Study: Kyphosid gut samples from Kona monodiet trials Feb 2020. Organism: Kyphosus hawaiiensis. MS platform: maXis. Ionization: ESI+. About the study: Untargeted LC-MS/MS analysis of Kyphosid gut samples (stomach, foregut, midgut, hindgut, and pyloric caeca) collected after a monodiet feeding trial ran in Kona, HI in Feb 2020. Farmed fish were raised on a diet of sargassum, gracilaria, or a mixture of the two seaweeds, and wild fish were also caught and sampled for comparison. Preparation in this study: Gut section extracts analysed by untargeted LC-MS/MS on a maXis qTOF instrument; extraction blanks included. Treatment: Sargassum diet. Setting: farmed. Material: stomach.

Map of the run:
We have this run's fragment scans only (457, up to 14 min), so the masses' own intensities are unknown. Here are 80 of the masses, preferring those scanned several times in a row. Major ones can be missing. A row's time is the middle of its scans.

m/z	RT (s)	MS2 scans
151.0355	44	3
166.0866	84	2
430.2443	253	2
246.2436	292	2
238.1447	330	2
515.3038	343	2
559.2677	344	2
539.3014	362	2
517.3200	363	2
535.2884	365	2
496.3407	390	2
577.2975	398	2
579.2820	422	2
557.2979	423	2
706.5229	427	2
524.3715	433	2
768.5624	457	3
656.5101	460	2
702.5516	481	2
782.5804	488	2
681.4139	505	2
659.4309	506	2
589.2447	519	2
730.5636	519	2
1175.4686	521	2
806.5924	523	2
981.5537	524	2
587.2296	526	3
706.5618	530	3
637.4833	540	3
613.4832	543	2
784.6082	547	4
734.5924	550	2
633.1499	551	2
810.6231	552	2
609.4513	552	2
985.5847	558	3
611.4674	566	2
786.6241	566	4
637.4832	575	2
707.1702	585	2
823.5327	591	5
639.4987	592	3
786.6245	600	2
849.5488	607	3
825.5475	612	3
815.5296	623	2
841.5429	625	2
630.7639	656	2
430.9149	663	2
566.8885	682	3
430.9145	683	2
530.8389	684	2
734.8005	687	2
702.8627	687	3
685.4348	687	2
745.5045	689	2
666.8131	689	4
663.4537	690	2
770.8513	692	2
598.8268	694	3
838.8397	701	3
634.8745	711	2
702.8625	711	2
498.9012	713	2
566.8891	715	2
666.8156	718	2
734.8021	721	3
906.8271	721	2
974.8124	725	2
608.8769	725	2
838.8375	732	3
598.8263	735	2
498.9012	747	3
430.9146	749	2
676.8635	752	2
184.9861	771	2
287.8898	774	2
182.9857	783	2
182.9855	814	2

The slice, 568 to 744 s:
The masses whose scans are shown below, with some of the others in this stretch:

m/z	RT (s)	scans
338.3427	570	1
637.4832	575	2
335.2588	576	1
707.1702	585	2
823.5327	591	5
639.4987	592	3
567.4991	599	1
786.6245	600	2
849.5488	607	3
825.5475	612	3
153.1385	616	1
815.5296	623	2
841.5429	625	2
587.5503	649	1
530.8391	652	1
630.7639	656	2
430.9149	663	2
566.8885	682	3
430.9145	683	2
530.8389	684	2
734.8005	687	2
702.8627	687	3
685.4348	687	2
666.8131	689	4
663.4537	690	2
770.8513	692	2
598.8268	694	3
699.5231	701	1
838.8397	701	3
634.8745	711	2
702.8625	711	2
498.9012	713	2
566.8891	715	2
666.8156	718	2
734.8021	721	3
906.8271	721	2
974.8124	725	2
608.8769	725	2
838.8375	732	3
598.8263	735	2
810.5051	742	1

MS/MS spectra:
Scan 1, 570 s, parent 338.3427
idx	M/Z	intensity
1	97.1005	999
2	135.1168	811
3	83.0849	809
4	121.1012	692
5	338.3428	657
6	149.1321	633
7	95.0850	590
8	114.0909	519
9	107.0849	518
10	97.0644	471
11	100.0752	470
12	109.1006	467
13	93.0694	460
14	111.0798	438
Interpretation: C22H44NO+; most likely C22H43NO as [M+H]+. No structure assigned. Likely class: Fatty Acyls.
Peak assignments:
- 83.0849 C6H11+
- 93.0694 C7H9+
- 95.0850 C7H11+
- 97.0644 C6H9O+
- 97.1005 C7H13+
- 100.0752 C5H10NO+
- 107.0849 C8H11+
- 109.1006 C8H13+
- 111.0798 C7H11O+
- 114.0909 C6H12NO+
- 121.1012 C9H13+
- 135.1168 C10H15+
- 149.1321 C11H17+
- 338.3428 C22H44NO+ precursor

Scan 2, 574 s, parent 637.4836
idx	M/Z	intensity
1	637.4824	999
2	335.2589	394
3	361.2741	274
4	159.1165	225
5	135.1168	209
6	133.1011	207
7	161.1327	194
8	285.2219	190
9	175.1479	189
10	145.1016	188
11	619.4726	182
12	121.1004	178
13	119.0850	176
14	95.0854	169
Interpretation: C41H65O5+; most likely C41H64O5 as [M+H]+. No structure assigned.
Peak assignments:
- 95.0854 C7H11+
- 119.0850 C9H11+
- 121.1004 C9H13+
- 133.1011 C10H13+
- 135.1168 C10H15+
- 145.1016 C11H13+
- 159.1165 C12H15+
- 161.1327 C12H17+
- 175.1479 C13H19+
- 285.2219 C20H29O+
- 335.2589 C21H35O3+
- 361.2741 C23H37O3+
- 619.4726 C41H63O4+
- 637.4824 C41H65O5+ precursor

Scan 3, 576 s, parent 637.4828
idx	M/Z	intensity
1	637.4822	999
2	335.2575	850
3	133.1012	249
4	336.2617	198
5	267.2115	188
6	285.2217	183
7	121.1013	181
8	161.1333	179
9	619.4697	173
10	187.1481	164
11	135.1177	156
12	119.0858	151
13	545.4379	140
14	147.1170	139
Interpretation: C41H65O5+; most likely C41H64O5 as [M+H]+. No structure assigned. Likely class: Glycerolipids.
Peak assignments:
- 119.0858 C9H11+
- 121.1013 C9H13+
- 133.1012 C10H13+
- 135.1177 C10H15+
- 147.1170 C11H15+
- 161.1333 C12H17+
- 187.1481 C14H19+
- 267.2115 C20H27+
- 285.2217 C20H29O+
- 335.2575 C21H35O3+
- 545.4379 C38H57O2+
- 619.4697 C41H63O4+
- 637.4822 C41H65O5+ precursor

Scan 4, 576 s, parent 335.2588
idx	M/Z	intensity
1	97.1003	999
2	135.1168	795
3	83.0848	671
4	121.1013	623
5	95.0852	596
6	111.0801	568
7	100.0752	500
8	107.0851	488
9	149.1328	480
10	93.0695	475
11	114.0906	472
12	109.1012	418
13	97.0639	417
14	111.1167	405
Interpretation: Ion formula probably C21H35O3+. May be an in-source fragment.
Peak assignments:
- 83.0848 C6H11+
- 93.0695 C7H9+
- 95.0852 C7H11+
- 97.0639 C6H9O+
- 97.1003 C7H13+
- 107.0851 C8H11+
- 109.1012 C8H13+
- 111.0801 C7H11O+
- 111.1167 C8H15+
- 121.1013 C9H13+
- 135.1168 C10H15+
- 149.1328 C11H17+

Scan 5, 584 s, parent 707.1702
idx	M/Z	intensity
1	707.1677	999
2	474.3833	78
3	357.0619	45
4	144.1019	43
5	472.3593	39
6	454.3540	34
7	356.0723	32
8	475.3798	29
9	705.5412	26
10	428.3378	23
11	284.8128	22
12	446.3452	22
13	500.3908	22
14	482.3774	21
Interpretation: Reads as siloxane background ion. A better scan would help confirm this.

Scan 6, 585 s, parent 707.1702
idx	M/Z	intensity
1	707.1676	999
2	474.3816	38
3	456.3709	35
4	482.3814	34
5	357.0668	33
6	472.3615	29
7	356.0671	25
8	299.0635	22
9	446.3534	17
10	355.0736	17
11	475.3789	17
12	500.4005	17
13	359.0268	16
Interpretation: Reads as siloxane background ion. A better scan would help confirm this.

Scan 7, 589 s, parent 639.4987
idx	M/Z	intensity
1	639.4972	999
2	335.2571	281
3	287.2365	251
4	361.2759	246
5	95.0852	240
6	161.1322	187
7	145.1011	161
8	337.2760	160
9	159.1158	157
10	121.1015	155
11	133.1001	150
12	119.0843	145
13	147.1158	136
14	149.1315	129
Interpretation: Ion formula probably C41H67O5+.

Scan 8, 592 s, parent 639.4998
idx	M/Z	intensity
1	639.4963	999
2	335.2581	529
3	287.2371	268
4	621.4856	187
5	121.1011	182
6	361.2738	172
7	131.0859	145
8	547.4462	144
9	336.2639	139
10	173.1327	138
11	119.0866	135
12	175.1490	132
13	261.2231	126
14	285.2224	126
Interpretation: C41H67O5+; most likely C41H66O5 as [M+H]+. No structure assigned.
Peak assignments:
- 121.1011 C9H13+
- 131.0859 C10H11+
- 173.1327 C13H17+
- 175.1490 C13H19+
- 285.2224 C20H29O+
- 287.2371 C20H31O+
- 335.2581 C21H35O3+
- 361.2738 C23H37O3+
- 621.4856 C41H65O4+
- 639.4963 C41H67O5+ precursor

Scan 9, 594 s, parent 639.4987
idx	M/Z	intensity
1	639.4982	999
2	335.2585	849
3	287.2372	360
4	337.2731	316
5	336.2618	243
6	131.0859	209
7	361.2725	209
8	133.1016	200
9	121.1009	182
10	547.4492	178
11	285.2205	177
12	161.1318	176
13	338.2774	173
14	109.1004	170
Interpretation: C41H67O5+; most likely C41H66O5 as [M+H]+. No structure assigned. Likely class: Glycerolipids.
Peak assignments:
- 109.1004 C8H13+
- 121.1009 C9H13+
- 131.0859 C10H11+
- 133.1016 C10H13+
- 161.1318 C12H17+
- 285.2205 C20H29O+
- 287.2372 C20H31O+
- 335.2585 C21H35O3+
- 337.2731 C21H37O3+
- 361.2725 C23H37O3+
- 547.4492 C38H59O2+
- 639.4982 C41H67O5+ precursor

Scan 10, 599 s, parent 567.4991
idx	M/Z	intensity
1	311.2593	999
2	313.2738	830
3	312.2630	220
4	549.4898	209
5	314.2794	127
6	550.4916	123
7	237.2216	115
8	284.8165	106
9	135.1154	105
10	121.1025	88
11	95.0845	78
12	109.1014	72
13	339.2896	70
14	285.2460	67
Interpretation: Ion formula probably C35H67O5+.
Peak assignments:
- 109.1014 C8H13+
- 237.2216 C16H29O+
- 311.2593 C19H35O3+
- 313.2738 C19H37O3+
- 339.2896 C21H39O3+
- 549.4898 C35H65O4+

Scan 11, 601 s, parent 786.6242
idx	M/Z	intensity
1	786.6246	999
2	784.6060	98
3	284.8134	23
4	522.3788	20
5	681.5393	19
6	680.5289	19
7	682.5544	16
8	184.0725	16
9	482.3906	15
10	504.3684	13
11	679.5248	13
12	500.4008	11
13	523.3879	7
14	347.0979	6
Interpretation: Formula: undetermined. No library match.

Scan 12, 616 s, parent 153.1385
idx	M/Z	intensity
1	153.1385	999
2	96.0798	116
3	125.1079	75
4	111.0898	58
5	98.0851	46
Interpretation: The ion is C9H17N2+. A better scan would help confirm this.

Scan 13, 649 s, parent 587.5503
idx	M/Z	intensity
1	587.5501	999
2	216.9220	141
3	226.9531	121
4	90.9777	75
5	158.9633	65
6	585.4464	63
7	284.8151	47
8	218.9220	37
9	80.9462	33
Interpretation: Reads as inorganic or metal-containing ion.

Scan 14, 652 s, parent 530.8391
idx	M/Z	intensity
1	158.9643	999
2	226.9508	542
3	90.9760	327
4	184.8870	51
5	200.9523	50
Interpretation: Reads as salt cluster ion (C5H9O12Cl2Na7K+).

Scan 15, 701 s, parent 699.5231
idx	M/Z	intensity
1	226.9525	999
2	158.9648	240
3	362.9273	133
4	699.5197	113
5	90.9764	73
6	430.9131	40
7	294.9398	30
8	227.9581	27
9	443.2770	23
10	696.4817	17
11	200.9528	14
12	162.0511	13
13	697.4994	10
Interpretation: Reads as inorganic or metal-containing ion.

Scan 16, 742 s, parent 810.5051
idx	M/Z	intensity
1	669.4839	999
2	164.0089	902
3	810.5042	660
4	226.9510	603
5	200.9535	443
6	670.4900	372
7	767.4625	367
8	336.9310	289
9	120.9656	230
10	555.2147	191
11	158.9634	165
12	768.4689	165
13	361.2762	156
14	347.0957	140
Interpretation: The ion is C45H74NNaO8P+.

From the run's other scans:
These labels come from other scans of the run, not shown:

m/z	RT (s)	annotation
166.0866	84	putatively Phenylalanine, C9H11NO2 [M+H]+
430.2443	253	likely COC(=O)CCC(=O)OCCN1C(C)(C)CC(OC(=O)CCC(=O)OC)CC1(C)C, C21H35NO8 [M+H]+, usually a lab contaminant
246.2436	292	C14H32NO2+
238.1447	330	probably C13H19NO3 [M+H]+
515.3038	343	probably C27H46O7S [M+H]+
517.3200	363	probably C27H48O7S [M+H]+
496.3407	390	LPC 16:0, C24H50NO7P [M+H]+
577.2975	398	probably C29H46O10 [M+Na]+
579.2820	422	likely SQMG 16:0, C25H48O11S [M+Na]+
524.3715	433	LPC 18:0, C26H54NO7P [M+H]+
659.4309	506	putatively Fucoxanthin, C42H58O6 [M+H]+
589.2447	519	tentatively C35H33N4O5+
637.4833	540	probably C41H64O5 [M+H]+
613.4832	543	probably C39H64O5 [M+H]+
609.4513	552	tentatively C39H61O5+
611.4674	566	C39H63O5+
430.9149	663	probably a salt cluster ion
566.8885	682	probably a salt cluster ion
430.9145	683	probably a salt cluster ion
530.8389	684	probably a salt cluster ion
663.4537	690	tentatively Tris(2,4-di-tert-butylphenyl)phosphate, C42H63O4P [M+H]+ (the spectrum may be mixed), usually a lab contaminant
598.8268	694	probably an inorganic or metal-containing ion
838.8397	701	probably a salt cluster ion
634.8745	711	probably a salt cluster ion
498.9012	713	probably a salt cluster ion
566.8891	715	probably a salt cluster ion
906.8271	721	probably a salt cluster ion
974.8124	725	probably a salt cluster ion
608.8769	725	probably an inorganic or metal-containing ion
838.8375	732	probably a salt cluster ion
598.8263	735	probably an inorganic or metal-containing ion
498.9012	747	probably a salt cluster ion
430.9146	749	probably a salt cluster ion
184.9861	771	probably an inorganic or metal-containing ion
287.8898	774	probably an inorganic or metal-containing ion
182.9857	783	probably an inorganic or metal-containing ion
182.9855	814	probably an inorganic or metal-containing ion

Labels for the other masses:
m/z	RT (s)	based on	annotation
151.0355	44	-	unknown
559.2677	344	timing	probably [M+2Na-H]+ of the molecule that gives 515.3038 (C27H46O7S)
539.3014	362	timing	probably [M+Na]+ of the molecule that gives 517.3200 (C27H48O7S)
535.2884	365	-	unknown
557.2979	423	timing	probably [M+H]+ of the molecule that gives 579.2820 (likely SQMG 16:0)
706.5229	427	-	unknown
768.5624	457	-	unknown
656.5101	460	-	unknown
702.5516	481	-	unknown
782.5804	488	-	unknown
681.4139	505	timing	probably [M+Na]+ of the molecule that gives 659.4309 (putatively Fucoxanthin)
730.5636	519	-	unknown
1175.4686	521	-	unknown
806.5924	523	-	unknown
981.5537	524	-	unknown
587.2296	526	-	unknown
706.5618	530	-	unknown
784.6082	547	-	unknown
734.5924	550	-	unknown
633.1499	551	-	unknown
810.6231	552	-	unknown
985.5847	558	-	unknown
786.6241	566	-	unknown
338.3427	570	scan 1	probably C22H43NO [M+H]+
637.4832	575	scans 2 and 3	probably C41H64O5 [M+H]+
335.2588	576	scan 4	tentatively C21H35O3+
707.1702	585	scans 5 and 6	probably a siloxane background ion
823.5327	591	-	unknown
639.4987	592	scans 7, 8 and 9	probably C41H66O5 [M+H]+
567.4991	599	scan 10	tentatively C35H67O5+
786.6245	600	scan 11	unknown
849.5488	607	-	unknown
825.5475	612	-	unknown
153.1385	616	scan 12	probably C9H17N2+
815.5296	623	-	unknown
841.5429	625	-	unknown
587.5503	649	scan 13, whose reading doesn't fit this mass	unknown
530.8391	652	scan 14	probably a salt cluster ion
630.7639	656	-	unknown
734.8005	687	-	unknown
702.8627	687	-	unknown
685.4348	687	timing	probably [M+Na]+ of the molecule that gives 663.4537 (tentatively Tris(2,4-di-tert-butylphenyl)phosphate), usually a lab contaminant
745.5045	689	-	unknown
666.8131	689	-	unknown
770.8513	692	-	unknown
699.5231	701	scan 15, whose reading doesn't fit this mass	unknown
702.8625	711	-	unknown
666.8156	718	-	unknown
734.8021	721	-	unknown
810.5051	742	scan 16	probably C45H74NNaO8P+
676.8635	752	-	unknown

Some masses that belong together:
- At 343 s, 2 masses probably come from one molecule, C27H46O7S: 515.3038 [M+H]+ and 559.2677 [M+2Na-H]+.
- At 363 s, 2 masses probably come from one molecule, C27H48O7S: 517.3200 [M+H]+ and 539.3014 [M+Na]+.
- At 422 s, 2 masses probably come from one molecule, likely SQMG 16:0 (C25H48O11S): 579.2820 [M+Na]+ and 557.2979 [M+H]+.
- At 506 s, 2 masses probably come from one molecule, putatively Fucoxanthin (C42H58O6): 659.4309 [M+H]+ and 681.4139 [M+Na]+.
- At 690 s, 2 masses probably come from one molecule, tentatively Tris(2,4-di-tert-butylphenyl)phosphate (C42H63O4P), usually a lab contaminant: 663.4537 [M+H]+ and 685.4348 [M+Na]+.